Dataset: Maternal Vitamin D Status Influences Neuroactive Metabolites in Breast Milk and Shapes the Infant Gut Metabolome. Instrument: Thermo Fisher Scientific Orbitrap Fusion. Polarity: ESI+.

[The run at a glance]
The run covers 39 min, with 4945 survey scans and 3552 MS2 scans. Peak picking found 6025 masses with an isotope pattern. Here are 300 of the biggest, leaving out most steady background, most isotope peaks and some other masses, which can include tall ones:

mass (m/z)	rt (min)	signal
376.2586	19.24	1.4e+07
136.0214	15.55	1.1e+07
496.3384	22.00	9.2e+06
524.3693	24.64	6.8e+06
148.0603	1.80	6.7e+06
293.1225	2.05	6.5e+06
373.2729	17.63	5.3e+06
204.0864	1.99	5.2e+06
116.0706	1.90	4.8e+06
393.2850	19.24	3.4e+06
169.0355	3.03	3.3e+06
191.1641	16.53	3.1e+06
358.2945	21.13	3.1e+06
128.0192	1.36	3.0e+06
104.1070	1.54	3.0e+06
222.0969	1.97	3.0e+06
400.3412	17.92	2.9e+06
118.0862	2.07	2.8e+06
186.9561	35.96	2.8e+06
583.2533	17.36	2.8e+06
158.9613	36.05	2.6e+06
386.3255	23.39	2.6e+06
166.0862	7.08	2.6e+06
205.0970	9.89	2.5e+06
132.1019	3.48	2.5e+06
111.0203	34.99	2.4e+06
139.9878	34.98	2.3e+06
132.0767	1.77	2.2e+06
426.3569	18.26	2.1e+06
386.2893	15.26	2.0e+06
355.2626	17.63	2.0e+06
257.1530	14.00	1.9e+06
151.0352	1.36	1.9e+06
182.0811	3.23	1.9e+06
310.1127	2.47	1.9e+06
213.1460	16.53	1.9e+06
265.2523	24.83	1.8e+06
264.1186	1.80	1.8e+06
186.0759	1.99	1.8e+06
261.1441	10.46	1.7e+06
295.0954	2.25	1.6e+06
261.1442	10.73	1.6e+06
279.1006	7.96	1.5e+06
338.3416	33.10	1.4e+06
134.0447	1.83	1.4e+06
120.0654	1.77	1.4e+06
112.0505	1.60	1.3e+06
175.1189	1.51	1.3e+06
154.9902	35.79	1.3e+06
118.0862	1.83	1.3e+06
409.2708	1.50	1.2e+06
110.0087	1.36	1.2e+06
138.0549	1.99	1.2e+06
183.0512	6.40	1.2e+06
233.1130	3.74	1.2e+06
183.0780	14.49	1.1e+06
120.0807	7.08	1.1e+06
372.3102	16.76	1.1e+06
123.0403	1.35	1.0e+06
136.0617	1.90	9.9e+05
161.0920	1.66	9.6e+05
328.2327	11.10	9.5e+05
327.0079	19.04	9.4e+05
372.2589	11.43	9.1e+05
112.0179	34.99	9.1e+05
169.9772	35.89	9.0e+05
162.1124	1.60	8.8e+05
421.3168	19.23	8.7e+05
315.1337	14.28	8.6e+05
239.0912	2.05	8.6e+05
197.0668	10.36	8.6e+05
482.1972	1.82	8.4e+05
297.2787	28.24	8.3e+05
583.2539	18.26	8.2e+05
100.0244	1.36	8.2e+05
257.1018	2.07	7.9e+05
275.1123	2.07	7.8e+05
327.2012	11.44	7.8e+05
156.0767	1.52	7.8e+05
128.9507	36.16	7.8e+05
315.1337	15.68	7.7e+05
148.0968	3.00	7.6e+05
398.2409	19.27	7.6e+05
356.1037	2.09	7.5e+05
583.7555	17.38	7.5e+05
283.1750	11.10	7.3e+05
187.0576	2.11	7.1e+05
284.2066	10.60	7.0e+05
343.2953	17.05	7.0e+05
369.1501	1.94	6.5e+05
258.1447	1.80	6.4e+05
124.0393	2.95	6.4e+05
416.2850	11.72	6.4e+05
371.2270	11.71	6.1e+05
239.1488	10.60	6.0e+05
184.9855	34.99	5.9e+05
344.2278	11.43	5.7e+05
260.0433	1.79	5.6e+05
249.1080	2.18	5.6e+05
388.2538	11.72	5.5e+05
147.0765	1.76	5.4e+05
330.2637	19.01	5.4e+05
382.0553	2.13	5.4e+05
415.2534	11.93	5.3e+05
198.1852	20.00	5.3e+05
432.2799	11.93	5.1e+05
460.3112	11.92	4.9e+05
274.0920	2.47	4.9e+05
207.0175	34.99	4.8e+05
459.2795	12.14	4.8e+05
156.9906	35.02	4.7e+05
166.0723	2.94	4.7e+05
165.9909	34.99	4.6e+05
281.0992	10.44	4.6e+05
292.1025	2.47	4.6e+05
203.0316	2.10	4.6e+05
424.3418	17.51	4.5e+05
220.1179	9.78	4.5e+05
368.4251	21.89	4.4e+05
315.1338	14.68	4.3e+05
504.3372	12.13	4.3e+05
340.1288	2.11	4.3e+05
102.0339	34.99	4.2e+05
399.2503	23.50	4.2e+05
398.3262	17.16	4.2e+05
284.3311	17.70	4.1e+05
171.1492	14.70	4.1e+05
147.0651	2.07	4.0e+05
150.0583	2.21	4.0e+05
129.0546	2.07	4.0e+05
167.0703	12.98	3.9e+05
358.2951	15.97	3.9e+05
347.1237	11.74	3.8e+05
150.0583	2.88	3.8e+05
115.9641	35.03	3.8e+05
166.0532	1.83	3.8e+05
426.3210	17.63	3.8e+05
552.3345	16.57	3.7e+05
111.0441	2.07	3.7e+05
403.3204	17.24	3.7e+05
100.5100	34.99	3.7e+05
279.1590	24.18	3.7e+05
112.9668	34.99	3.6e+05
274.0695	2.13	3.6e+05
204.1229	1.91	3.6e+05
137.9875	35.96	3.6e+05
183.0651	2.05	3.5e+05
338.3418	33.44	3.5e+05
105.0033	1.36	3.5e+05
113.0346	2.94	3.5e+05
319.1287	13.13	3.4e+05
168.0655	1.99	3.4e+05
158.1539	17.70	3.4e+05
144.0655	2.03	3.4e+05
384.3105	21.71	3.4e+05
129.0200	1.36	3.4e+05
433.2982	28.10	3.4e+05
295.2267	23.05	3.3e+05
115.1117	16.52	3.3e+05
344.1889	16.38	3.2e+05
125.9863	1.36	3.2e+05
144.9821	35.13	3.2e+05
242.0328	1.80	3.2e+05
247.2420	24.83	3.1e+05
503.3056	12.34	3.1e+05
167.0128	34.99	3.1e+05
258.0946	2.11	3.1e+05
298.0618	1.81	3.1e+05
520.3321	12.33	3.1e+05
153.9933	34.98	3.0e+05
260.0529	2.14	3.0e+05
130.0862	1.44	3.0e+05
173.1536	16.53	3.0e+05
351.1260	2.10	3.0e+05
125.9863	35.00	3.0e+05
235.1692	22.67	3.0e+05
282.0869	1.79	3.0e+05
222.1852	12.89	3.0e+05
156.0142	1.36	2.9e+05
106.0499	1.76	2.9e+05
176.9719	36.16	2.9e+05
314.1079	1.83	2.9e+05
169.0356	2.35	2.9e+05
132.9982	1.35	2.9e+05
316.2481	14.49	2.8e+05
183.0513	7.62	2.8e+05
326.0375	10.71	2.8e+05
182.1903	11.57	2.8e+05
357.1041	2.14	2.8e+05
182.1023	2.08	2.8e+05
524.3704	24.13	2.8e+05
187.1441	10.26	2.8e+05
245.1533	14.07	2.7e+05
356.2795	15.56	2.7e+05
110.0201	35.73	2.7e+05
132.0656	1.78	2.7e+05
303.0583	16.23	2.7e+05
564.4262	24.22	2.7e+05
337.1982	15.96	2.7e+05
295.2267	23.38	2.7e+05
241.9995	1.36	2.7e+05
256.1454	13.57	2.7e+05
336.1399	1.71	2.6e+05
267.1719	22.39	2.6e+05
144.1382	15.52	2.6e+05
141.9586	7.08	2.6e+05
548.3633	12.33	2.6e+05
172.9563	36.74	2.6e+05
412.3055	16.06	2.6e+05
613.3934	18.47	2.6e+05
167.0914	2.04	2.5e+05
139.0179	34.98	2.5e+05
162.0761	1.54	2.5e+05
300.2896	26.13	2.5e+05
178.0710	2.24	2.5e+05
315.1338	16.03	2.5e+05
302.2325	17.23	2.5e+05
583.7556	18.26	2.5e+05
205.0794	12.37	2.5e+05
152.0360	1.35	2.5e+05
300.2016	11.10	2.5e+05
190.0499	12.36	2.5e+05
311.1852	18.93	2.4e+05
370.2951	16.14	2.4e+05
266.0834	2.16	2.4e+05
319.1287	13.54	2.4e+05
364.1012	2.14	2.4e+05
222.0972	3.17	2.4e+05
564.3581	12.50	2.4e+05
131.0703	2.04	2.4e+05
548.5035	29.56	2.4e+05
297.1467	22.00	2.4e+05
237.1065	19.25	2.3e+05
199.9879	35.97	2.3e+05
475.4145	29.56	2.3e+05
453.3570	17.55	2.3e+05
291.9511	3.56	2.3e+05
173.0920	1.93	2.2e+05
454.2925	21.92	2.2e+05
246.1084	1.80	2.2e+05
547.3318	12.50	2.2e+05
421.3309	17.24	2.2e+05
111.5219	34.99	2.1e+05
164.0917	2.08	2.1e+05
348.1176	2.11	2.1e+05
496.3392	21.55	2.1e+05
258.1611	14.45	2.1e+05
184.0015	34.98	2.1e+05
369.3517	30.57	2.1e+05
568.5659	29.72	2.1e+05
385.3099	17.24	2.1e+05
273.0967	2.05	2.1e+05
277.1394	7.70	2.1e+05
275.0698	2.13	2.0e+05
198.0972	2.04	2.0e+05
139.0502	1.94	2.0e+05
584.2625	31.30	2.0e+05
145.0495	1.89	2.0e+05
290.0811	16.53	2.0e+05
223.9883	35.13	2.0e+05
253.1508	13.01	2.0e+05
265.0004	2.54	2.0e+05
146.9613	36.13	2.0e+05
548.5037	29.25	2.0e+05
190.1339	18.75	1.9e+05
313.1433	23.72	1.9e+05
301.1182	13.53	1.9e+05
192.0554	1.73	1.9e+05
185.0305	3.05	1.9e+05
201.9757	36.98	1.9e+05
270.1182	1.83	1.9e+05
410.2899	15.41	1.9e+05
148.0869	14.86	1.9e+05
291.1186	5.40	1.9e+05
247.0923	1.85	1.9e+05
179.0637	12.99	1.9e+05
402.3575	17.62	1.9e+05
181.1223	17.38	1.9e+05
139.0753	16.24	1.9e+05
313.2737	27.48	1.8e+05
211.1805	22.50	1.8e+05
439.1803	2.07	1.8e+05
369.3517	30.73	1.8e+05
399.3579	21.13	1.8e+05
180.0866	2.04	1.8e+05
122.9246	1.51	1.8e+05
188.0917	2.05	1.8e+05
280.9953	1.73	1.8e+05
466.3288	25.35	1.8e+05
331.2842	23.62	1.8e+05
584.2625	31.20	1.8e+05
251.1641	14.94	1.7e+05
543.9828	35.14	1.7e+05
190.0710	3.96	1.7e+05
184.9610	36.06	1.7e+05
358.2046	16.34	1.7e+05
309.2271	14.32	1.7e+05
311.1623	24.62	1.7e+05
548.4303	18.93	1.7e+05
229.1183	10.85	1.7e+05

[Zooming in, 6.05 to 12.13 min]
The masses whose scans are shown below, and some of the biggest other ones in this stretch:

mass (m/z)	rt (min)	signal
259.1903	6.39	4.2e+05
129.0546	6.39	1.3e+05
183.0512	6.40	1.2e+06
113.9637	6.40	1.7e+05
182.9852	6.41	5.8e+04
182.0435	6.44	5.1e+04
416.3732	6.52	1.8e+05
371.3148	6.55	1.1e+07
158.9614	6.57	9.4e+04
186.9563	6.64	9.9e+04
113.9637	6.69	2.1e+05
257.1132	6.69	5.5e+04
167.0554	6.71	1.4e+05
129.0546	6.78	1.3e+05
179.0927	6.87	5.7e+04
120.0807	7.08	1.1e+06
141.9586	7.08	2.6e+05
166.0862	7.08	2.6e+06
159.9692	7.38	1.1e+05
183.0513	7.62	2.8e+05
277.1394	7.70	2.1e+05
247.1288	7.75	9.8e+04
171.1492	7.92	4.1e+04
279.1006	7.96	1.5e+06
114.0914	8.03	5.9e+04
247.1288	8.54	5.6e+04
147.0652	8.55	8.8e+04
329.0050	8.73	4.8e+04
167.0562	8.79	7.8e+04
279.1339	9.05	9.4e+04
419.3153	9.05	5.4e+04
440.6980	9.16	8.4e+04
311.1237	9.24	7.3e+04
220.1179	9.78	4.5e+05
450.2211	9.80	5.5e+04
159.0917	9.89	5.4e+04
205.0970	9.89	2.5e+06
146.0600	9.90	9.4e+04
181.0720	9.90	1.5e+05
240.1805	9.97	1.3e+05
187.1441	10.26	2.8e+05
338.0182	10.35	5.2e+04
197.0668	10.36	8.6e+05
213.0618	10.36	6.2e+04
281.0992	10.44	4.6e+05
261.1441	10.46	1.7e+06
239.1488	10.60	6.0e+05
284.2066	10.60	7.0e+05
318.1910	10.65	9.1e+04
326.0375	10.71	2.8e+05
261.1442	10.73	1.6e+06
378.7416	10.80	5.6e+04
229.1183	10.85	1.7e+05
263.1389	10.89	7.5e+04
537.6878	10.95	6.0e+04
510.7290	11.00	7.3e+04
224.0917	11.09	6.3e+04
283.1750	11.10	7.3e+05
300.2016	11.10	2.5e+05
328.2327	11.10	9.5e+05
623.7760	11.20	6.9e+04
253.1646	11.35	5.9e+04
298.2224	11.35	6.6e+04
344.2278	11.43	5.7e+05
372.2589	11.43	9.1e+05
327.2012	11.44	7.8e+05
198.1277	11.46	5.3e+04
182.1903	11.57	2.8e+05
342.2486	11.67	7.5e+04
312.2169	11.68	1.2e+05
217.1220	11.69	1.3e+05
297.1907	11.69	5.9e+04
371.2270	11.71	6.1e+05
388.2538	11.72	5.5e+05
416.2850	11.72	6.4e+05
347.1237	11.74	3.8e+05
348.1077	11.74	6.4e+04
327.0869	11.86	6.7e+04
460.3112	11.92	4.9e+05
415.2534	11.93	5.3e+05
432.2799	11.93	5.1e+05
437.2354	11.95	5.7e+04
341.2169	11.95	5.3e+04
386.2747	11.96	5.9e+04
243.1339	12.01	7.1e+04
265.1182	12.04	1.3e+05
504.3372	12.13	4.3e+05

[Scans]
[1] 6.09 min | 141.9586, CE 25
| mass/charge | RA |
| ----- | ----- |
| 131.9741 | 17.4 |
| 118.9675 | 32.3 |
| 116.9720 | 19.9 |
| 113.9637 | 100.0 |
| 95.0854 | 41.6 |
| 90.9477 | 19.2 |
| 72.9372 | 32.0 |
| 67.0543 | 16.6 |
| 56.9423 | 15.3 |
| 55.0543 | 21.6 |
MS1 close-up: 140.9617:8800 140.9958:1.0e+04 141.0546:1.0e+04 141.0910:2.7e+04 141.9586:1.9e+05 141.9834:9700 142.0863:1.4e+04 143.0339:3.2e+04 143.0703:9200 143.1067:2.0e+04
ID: Likely inorganic or metal-containing ion. (p = 0.80)

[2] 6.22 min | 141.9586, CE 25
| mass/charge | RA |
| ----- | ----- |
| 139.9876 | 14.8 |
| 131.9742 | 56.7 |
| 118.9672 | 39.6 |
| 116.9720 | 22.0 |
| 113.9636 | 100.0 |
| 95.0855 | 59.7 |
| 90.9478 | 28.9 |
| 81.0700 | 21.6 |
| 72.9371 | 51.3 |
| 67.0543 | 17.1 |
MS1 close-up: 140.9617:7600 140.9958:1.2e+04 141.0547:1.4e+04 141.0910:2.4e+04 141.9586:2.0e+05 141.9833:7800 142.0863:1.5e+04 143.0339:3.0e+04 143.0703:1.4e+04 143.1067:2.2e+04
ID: Likely inorganic or metal-containing ion. (p = 0.80)

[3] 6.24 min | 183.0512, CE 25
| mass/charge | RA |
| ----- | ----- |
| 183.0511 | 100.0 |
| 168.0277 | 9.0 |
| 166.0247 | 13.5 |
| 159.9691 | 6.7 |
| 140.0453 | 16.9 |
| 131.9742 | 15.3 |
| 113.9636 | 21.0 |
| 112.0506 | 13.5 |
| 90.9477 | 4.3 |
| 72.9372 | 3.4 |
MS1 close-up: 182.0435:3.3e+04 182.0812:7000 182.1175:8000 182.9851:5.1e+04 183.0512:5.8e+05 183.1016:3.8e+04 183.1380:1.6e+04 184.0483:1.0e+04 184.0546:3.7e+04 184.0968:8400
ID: Ion C6H7N4O3+, likely [M+H]+ of C6H6N4O3; structure open. (p = 0.99).
Candidates for C6H6N4O3 [M+H]+, with the chance of each:
  7-Methyluric acid, Cn1c(=O)[nH]c2[nH]c(=O)[nH]c(=O)c21: 34%
  5-methyl-3,7-dihydropurine-2,6,8-trione, CC12NC(=O)N=C1NC(=O)NC2=O: 6%
  7-hydroxy-4a,5-dihydro-1H-pteridine-2,4-dione, O=C1NC(=O)C2NC=C(O)N=C2N1: 3%
  other: 57%

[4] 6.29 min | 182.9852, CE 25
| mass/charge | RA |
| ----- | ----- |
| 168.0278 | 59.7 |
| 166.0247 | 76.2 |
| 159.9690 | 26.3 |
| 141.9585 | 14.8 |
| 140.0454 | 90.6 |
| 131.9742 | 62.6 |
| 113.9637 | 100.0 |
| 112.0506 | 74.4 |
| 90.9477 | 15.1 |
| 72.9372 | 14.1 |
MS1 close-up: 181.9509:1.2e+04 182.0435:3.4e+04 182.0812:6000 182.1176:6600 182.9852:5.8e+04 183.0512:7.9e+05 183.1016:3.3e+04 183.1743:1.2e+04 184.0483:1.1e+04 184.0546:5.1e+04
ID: Likely inorganic or metal-containing ion. A better scan would help confirm this. (p = 0.78) The spectrum may be mixed.

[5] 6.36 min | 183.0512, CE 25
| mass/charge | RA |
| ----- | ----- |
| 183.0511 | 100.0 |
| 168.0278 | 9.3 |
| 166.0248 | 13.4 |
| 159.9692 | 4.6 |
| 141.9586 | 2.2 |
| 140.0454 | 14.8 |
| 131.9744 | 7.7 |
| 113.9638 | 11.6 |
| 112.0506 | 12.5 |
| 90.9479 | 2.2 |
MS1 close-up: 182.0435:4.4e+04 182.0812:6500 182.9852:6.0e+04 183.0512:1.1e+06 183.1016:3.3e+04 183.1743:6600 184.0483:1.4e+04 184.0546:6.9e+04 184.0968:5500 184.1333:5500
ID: Peaks explained: 166.0248 C6H4N3O3+, 140.0454 C5H6N3O2+, 112.0506 C4H6N3O+. Ion C6H7N4O3+, likely [M+H]+ of C6H6N4O3; structure open. (p = 0.99).
Candidates for C6H6N4O3 [M+H]+, with the chance of each:
  7-Methyluric acid, Cn1c(=O)[nH]c2[nH]c(=O)[nH]c(=O)c21: 34%
  5-methyl-3,7-dihydropurine-2,6,8-trione, CC12NC(=O)N=C1NC(=O)NC2=O: 6%
  7-hydroxy-4a,5-dihydro-1H-pteridine-2,4-dione, O=C1NC(=O)C2NC=C(O)N=C2N1: 3%
  other: 57%

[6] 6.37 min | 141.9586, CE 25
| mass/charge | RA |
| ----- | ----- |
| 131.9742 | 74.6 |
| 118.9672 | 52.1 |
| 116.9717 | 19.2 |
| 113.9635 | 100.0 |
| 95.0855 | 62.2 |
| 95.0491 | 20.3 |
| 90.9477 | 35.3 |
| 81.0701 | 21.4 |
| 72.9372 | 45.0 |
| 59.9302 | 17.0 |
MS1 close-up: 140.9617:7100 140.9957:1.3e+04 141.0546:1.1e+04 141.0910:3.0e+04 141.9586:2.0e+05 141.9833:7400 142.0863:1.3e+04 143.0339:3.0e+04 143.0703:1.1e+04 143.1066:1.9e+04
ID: Likely inorganic or metal-containing ion. (p = 0.80)

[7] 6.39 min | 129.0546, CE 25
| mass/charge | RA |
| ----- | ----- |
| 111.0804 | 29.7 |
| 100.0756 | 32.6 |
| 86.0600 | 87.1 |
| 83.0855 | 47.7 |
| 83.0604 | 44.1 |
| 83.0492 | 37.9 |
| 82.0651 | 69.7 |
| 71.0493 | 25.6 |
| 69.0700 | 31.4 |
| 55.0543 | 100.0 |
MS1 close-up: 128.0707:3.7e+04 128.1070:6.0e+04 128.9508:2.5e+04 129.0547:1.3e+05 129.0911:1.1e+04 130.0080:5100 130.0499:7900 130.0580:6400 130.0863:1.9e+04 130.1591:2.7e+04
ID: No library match. No formula scored well. Mass differences fit CH2O2 to 83.0492, C2H2O3 to 55.0543. Low-mass fragments fit 83.0604 C4H7N2+, 83.0492 C5H7O+, 71.0493 C4H7O+, 69.0700 C5H9+, 55.0543 C4H7+.

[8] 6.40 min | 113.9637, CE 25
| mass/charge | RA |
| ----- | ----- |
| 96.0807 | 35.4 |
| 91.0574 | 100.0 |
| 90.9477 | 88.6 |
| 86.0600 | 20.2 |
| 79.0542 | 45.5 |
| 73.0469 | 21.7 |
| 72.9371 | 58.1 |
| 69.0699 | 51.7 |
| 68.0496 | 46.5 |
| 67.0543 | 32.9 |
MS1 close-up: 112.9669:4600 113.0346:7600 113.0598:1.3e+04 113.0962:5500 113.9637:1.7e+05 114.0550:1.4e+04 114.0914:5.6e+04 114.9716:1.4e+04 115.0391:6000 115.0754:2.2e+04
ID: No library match. No formula scored well.

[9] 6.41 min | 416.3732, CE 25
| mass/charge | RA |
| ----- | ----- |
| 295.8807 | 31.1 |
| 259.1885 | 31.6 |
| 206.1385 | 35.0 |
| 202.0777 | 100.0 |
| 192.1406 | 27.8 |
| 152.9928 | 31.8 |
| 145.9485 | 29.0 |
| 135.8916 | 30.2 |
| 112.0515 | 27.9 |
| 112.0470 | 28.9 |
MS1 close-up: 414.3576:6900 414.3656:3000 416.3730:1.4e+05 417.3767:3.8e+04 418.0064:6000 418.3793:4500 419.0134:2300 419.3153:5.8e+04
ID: Tentative composition C24H50NO4+.

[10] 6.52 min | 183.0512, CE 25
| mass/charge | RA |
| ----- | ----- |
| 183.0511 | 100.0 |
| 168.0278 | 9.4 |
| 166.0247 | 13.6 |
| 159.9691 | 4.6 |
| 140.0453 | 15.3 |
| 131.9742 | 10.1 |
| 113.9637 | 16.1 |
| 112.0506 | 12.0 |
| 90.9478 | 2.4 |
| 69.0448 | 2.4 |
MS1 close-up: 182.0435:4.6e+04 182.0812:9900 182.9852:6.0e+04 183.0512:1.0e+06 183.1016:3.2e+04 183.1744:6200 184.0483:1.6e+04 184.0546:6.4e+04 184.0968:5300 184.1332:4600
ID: Ion C6H7N4O3+, likely [M+H]+ of C6H6N4O3; structure open. (p = 0.99).
Candidates for C6H6N4O3 [M+H]+, with the chance of each:
  7-Methyluric acid, Cn1c(=O)[nH]c2[nH]c(=O)[nH]c(=O)c21: 34%
  5-methyl-3,7-dihydropurine-2,6,8-trione, CC12NC(=O)N=C1NC(=O)NC2=O: 6%
  7-hydroxy-4a,5-dihydro-1H-pteridine-2,4-dione, O=C1NC(=O)C2NC=C(O)N=C2N1: 3%
  other: 57%

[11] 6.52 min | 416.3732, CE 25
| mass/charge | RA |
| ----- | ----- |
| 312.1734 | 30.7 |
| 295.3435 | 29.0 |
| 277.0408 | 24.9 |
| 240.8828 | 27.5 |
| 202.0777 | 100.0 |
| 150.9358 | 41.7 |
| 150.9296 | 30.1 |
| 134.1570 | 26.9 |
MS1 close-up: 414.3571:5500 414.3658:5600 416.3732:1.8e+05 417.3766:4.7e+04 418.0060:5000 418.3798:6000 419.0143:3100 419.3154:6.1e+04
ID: Tentative composition C24H50NO4+. Much of the strong signal is not assigned to this ion.

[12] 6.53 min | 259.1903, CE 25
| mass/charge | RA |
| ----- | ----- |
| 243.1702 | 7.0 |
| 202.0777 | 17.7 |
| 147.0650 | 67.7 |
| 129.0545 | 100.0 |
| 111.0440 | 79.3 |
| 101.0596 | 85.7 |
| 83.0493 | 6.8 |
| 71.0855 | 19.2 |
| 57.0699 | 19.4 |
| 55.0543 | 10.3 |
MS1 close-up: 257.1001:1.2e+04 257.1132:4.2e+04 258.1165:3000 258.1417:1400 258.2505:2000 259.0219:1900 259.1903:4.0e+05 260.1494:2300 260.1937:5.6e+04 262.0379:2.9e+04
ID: Likely Mono(2-ethylhexyl) adipate, CCCCC(CC)COC(=O)CCCCC(=O)O or a close isomer (C14H26O4, [M+H]+). (p = 0.82). Likely class: Fatty Acyls.
Candidates for C14H26O4 [M+H]+, with the chance of each:
  Mono(2-ethylhexyl) adipate, CCCCC(CC)COC(=O)CCCCC(=O)O: 10%
  Diisobutyl adipate, CC(C)COC(=O)CCCCC(=O)OCC(C)C: 4%
  other: 86%

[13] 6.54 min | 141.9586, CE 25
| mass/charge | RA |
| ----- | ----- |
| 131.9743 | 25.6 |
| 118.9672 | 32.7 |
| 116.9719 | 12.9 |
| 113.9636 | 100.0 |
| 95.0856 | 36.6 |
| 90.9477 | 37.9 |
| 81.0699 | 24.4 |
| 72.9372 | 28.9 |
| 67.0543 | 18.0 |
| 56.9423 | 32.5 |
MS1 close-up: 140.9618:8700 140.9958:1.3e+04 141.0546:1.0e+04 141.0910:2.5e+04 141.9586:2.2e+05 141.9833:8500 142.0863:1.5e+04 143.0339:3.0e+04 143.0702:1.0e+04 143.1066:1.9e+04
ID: Likely inorganic or metal-containing ion. (p = 0.80)

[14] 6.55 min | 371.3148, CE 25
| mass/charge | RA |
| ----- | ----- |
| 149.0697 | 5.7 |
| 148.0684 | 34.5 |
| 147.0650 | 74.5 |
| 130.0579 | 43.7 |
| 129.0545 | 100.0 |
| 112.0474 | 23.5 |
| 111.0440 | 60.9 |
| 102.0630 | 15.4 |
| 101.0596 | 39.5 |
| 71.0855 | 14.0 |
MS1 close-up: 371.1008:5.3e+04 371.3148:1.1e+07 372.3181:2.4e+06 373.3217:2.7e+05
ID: Tentatively Di(2-ethylhexyl) adipate, CCCCC(CC)COC(=O)CCCCC(=O)OCC(CC)CCCC (C22H42O4, [M+H]+). (p = 0.69). Likely class: Fatty Acyls.
Candidates for C22H42O4 [M+H]+, with the chance of each:
  Di(2-ethylhexyl) adipate, CCCCC(CC)COC(=O)CCCCC(=O)OCC(CC)CCCC: 69%
  other: 31%

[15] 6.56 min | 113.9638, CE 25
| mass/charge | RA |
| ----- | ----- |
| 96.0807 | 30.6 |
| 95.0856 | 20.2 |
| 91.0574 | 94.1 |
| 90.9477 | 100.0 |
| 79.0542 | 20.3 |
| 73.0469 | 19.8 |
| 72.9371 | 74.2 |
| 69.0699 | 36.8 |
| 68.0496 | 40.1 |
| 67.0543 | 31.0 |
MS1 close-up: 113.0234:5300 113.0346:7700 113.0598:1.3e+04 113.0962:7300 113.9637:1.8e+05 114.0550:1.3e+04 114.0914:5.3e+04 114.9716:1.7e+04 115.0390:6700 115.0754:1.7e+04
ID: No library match. No formula scored well.

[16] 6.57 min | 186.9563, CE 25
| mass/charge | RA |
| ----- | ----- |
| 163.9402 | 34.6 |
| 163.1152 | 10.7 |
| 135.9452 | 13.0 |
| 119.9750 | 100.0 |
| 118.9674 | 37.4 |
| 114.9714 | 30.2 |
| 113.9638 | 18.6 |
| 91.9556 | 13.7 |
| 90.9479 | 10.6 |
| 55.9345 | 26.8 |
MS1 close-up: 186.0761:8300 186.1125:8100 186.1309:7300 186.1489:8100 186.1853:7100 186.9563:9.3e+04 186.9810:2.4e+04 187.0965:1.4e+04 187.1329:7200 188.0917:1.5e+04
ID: Likely inorganic or metal-containing ion. (p = 0.80)

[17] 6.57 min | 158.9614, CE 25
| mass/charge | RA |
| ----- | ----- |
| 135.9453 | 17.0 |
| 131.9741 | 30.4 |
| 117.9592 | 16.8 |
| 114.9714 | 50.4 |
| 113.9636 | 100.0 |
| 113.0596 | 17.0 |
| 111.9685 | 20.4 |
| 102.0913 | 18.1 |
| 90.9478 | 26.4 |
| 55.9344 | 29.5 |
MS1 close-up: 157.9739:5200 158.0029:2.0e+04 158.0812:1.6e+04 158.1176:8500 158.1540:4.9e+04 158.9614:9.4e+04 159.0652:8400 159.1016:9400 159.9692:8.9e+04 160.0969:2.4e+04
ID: Likely salt cluster ion. A better scan would help confirm this. (p = 0.78)

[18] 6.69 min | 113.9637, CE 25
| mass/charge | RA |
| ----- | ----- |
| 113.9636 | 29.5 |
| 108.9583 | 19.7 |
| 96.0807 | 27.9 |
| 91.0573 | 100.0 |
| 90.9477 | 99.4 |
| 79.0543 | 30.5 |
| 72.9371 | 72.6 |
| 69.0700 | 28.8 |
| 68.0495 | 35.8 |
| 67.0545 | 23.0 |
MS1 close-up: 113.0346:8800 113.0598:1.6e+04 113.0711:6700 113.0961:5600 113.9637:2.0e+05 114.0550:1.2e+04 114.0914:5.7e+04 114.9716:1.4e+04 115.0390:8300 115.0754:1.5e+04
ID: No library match. No formula scored well.

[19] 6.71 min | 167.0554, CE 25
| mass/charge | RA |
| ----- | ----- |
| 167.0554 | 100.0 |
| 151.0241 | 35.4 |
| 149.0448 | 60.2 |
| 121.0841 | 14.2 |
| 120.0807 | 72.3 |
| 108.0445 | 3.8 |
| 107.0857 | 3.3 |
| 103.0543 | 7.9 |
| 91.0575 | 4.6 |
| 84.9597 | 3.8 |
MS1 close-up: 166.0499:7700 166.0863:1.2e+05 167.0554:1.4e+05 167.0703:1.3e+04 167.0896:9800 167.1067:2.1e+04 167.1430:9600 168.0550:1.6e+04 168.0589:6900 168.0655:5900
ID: Likely siloxane background ion. A better scan would help confirm this. (p = 0.93)

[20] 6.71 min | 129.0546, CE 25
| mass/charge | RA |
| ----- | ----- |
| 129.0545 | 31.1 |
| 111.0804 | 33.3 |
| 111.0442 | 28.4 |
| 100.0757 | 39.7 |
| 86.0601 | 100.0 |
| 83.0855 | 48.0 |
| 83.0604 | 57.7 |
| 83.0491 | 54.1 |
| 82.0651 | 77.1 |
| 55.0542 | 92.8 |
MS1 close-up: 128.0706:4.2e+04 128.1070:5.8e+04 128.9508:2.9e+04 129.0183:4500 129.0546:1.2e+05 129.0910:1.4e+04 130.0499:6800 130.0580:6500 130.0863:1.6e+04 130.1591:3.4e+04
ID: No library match. No formula scored well. Mass differences fit H2O to 111.0442, CH2O2 to 83.0491, C2H2O3 to 55.0542. Low-mass fragments fit 111.0442 C6H7O2+, 83.0604 C4H7N2+, 83.0491 C5H7O+, 55.0542 C4H7+.

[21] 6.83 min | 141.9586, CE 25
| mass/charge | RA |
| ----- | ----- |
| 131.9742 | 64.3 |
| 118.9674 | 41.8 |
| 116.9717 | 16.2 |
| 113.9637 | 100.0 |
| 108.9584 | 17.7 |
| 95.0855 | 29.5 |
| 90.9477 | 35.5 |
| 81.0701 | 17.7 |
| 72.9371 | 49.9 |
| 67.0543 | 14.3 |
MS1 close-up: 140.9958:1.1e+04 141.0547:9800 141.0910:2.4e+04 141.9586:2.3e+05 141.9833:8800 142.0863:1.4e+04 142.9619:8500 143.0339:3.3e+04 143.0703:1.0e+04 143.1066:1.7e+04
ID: Likely inorganic or metal-containing ion. (p = 0.80)

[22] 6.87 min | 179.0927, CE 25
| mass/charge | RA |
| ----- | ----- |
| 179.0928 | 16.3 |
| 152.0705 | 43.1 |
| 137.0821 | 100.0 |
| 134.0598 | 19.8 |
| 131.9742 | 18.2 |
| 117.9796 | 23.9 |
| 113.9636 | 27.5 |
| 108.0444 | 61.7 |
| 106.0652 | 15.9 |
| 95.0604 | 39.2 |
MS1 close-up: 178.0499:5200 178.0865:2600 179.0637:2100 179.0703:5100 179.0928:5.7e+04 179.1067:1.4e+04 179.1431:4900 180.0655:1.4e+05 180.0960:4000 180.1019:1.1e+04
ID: Composition C8H11N4O+; not identified further. (p = 0.95)

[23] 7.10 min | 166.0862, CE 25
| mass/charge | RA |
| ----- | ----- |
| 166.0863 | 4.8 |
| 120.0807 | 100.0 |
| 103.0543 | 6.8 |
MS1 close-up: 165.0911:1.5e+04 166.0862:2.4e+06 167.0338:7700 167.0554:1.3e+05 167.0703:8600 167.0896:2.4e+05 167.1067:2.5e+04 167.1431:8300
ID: Level 2: Phenylalanine | C9H11NO2 | [M+H]+ | NC(Cc1ccccc1)C(=O)O. Compound class: Organic acids and derivatives > Carboxylic acids and derivatives.

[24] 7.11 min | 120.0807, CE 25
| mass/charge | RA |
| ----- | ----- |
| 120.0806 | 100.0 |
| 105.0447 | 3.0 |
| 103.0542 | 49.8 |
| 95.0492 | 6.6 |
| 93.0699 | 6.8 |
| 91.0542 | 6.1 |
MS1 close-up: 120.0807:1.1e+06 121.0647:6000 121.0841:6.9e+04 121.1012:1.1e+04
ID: Elutes with scan 23, which has this ion among its fragments, so it may be a piece broken off in the ion source. Without that clue: Composition C8H10N+; not identified further. May be an in-source fragment. (p = 1.00)

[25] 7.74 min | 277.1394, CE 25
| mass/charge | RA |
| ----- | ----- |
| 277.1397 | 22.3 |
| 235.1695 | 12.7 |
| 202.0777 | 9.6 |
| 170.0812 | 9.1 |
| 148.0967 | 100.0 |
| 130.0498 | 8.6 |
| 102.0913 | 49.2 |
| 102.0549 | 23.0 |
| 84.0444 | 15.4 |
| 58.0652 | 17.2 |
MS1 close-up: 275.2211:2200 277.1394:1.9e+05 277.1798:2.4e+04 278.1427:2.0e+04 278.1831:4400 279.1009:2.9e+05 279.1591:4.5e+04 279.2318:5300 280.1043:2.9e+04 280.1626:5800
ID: Fragment formulas: 148.0967 C6H14NO3+, 102.0913 C5H12NO+. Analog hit: gamma-Glutamylleucine | CC(C)CC(N=C(O)CCC(N)C(=O)O)C(=O)O | [M+H]+ | delta +15.9949 | +O. Ion C11H21N2O6+, neutral C11H20N2O6. The link is tentative.

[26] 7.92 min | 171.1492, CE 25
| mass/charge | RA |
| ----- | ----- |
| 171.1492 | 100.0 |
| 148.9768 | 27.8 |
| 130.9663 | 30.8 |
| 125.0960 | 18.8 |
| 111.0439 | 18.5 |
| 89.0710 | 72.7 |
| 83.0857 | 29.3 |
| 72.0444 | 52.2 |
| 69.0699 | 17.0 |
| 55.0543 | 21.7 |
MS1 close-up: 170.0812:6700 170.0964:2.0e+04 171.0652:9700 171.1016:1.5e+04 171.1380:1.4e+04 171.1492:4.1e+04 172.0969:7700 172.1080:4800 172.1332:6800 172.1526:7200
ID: Composition C9H19N2O+; not identified further. (p = 0.93)

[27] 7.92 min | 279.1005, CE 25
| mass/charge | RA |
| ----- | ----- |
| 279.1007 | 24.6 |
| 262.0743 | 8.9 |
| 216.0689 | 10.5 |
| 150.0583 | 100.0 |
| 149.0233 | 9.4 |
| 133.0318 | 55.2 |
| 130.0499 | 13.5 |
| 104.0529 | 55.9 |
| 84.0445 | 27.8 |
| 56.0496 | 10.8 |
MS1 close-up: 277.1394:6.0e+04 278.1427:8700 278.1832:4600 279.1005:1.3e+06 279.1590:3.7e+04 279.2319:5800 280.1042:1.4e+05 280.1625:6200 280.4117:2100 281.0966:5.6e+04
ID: C10H18N2O5S, seen as [M+H]+. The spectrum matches gamma-Glutamylmethionine, CSCCC(NC(=O)CCC(N)C(=O)O)C(=O)O (MSI level 2). Class: Organic acids and derivatives / Carboxylic acids and derivatives.

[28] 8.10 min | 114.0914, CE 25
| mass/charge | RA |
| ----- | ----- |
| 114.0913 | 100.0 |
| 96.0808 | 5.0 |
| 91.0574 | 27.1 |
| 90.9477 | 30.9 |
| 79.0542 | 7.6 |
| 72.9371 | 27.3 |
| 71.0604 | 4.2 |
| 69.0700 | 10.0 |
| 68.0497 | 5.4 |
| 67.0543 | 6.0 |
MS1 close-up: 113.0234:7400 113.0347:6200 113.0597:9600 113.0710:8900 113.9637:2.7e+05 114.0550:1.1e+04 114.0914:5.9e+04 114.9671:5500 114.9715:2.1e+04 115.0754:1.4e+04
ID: Ion C6H12NO+, likely [M+H]+ of C6H11NO; structure open. The spectrum may be mixed.

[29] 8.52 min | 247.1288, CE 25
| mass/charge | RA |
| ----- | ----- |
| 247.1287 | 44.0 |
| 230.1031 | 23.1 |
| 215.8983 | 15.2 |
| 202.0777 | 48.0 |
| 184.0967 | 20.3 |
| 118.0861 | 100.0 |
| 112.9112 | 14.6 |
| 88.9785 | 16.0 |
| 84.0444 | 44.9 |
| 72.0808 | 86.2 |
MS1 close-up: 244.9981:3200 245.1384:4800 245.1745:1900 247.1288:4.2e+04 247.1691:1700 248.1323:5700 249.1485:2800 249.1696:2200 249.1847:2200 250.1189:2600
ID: Tentative composition C10H19N2O5+. The call may need more than this one scan. (p = 0.84)

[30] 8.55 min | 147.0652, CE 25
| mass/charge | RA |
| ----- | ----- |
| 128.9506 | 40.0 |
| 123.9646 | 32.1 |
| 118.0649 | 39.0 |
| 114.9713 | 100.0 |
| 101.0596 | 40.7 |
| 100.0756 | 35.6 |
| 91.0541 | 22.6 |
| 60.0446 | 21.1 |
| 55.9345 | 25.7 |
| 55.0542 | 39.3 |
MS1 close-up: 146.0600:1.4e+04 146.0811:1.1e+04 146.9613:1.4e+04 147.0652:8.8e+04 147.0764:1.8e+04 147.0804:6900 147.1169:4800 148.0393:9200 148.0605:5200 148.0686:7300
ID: Composition C6H11O4+; not identified further. Much of the strong signal is not assigned to this ion.

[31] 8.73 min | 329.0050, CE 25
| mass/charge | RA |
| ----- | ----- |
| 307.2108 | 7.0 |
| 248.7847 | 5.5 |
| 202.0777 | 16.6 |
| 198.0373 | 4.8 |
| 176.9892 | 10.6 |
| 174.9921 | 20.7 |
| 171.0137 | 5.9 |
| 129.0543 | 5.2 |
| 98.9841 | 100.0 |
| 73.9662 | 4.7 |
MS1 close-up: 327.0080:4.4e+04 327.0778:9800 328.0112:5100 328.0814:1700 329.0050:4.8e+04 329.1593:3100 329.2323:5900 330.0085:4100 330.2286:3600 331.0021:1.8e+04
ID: Tentative composition C9H19Cl3O4P+. What was isolated is the M+2 isotope of that ion. (p = 0.77)

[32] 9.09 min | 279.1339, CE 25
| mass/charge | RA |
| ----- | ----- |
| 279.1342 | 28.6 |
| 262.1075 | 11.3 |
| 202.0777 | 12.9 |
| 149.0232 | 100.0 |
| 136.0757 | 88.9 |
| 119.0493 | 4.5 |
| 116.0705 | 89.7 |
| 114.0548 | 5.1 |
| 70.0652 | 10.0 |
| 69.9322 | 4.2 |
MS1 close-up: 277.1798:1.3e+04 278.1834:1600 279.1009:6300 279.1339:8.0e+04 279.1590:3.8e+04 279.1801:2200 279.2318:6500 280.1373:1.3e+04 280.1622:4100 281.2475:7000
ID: Fragment formulas: 149.0232 C8H5O3+, 116.0705 C5H10NO2+. Ion C14H19N2O4+, likely [M+H]+ of C14H18N2O4; structure open. (p = 0.97) Likely class: Carboxylic acids and derivatives.

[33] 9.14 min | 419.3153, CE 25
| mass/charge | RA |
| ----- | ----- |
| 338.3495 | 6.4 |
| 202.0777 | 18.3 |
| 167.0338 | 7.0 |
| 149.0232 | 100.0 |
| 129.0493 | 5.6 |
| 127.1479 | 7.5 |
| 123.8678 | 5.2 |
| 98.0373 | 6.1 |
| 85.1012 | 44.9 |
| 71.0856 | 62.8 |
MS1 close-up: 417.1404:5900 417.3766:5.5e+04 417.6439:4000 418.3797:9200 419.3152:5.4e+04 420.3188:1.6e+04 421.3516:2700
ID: Fragments: 149.0232 C8H5O3+, 85.1012 C6H13+, 71.0856 C5H11+. Composition C26H43O4+; not identified further. (p = 1.00) Likely class: Benzene and substituted derivatives.

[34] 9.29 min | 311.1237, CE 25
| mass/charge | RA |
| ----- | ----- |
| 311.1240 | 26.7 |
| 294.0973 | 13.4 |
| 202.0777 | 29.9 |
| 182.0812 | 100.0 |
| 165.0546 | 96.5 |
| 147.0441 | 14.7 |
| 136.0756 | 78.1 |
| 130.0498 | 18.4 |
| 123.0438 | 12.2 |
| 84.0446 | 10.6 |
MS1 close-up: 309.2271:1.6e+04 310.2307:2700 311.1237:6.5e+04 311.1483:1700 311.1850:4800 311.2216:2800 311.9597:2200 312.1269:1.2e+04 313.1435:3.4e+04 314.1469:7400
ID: Putatively Glutamyltyrosine (C14H18N2O6, [M+H]+): NC(CCC(=O)NC(Cc1ccc(O)cc1)C(=O)O)C(=O)O. Class: Carboxylic acids and derivatives.

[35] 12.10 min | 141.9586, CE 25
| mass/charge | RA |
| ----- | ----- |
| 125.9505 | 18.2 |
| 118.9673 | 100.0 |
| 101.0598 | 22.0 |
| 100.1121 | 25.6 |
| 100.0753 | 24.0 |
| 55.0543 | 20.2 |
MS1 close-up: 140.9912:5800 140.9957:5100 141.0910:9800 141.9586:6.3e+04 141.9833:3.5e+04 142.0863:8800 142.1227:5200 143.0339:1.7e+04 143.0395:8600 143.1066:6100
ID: Likely inorganic or metal-containing ion. A better scan would help confirm this. (p = 0.78)

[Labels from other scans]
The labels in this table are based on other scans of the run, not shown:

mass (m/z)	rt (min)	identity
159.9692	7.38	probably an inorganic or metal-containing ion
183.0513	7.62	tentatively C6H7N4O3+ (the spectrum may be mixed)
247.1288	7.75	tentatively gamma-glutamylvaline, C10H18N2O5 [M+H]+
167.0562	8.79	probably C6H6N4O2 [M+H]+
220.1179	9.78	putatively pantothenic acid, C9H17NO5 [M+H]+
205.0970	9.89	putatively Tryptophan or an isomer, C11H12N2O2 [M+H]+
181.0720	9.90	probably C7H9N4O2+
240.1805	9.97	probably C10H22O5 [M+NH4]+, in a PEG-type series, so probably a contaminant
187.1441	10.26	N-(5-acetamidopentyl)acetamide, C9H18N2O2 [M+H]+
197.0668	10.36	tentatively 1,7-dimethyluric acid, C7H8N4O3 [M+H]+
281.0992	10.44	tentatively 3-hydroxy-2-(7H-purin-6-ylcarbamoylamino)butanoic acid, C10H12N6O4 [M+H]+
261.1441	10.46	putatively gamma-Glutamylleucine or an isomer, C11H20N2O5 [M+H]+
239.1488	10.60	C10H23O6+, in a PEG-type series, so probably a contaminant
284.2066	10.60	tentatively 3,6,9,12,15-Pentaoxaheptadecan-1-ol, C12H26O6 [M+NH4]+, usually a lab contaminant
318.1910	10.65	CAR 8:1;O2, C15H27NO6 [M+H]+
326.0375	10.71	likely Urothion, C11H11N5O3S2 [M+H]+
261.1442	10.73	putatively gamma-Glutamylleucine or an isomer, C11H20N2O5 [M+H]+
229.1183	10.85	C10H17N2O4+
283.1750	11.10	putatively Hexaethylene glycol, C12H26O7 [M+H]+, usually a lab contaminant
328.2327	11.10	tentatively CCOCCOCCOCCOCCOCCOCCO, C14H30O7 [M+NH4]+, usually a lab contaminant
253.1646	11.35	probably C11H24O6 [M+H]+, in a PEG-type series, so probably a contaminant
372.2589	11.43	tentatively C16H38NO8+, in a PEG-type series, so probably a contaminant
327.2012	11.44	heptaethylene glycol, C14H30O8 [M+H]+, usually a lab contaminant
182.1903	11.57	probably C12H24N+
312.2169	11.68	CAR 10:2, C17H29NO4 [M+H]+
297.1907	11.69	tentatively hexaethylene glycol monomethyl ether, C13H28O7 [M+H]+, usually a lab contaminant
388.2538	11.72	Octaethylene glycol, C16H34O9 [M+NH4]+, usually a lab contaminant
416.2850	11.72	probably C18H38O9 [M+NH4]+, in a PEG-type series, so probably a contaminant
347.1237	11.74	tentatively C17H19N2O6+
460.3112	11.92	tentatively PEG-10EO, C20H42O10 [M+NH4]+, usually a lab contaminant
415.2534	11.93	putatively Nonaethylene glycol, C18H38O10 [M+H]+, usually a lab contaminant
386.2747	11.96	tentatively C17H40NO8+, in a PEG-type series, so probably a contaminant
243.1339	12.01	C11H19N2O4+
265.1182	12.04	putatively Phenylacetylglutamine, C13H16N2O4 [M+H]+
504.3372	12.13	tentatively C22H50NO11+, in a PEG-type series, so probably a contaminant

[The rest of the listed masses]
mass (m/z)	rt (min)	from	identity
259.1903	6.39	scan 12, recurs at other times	likely Mono(2-ethylhexyl) adipate or an isomer, C14H26O4 [M+H]+, usually a lab contaminant (perhaps background, or a peak's tail)
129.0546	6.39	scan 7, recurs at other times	unlabelled (perhaps background, or a peak's tail)
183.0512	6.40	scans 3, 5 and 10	probably C6H6N4O3 [M+H]+
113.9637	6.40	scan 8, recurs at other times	unlabelled (perhaps background, or a peak's tail)
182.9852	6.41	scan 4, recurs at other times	probably an inorganic or metal-containing ion (perhaps background, or a peak's tail)
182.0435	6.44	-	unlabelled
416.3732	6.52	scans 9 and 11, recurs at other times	tentatively C24H50NO4+ (perhaps background, or a peak's tail)
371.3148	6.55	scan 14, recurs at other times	tentatively Di(2-ethylhexyl) adipate, C22H42O4 [M+H]+, usually a lab contaminant (perhaps background, or a peak's tail)
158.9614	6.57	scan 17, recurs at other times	probably a salt cluster ion (perhaps background, or a peak's tail)
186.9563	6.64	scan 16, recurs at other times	probably an inorganic or metal-containing ion (perhaps background, or a peak's tail)
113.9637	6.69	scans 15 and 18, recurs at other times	unlabelled (perhaps background, or a peak's tail)
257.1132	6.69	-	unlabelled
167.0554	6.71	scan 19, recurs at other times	probably a siloxane background ion (perhaps background, or a peak's tail)
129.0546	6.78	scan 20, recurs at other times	unlabelled (perhaps background, or a peak's tail)
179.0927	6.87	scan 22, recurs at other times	C8H11N4O+ (perhaps background, or a peak's tail)
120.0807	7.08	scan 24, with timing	C8H10N+, probably an in-source fragment of the molecule that gives 166.0862 (putatively Phenylalanine)
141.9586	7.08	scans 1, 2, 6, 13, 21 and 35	probably an inorganic or metal-containing ion
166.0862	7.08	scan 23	putatively Phenylalanine, C9H11NO2 [M+H]+
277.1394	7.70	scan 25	probably C11H20N2O6 [M+H]+
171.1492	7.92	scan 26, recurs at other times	C9H19N2O+ (perhaps background, or a peak's tail)
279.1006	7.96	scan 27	putatively gamma-Glutamylmethionine, C10H18N2O5S [M+H]+
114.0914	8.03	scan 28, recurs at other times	probably C6H11NO [M+H]+ (the spectrum may be mixed) (perhaps background, or a peak's tail)
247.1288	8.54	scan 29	tentatively C10H19N2O5+
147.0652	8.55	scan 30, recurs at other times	probably C6H11O4+ (the spectrum may be mixed) (perhaps background, or a peak's tail)
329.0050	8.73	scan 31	perhaps an isotope peak of C9H19Cl3O4P+
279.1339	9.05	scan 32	probably C14H18N2O4 [M+H]+
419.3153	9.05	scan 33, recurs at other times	C26H43O4+ (perhaps background, or a peak's tail)
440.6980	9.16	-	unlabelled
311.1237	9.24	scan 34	putatively Glutamyltyrosine, C14H18N2O6 [M+H]+
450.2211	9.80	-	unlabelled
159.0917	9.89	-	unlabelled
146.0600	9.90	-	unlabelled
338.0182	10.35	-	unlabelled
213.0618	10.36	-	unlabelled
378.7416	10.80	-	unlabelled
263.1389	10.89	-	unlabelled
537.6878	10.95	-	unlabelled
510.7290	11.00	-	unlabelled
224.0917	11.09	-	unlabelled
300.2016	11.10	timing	probably [M+NH4]+ of the molecule that gives 283.1750 (putatively Hexaethylene glycol), usually a lab contaminant
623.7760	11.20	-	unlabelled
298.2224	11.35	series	probably a PEG-type polymer or detergent, one of a series with steps of C2H4O
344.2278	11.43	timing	probably [M+NH4]+ of the molecule that gives 327.2012 (heptaethylene glycol), usually a lab contaminant
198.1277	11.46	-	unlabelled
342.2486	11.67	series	probably a PEG-type polymer or detergent, one of a series with steps of C2H4O
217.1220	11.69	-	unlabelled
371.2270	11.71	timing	probably [M+H]+ of the molecule that gives 388.2538 (Octaethylene glycol), usually a lab contaminant
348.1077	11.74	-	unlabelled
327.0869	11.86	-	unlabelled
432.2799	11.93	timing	probably [M+NH4]+ of the molecule that gives 415.2534 (putatively Nonaethylene glycol), usually a lab contaminant
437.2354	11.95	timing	probably [M+Na]+ of the molecule that gives 415.2534 (putatively Nonaethylene glycol), usually a lab contaminant
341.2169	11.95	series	probably a PEG-type polymer or detergent, one of a series with steps of C2H4O

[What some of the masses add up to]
- At 7.08 min, 2 masses probably come from one molecule, putatively Phenylalanine (C9H11NO2): 166.0862 [M+H]+ and 120.0807 fragment.
- At 11.10 min, 2 masses probably come from one molecule, putatively Hexaethylene glycol (C12H26O7), usually a lab contaminant: 283.1750 [M+H]+ and 300.2016 [M+NH4]+.
- At 11.44 min, 2 masses probably come from one molecule, heptaethylene glycol (C14H30O8), usually a lab contaminant: 327.2012 [M+H]+ and 344.2278 [M+NH4]+.
- At 11.72 min, 2 masses probably come from one molecule, Octaethylene glycol (C16H34O9), usually a lab contaminant: 388.2538 [M+NH4]+ and 371.2270 [M+H]+.
- At 11.93 min, 3 masses probably come from one molecule, putatively Nonaethylene glycol (C18H38O10), usually a lab contaminant: 415.2534 [M+H]+, 437.2354 [M+Na]+ and 432.2799 [M+NH4]+.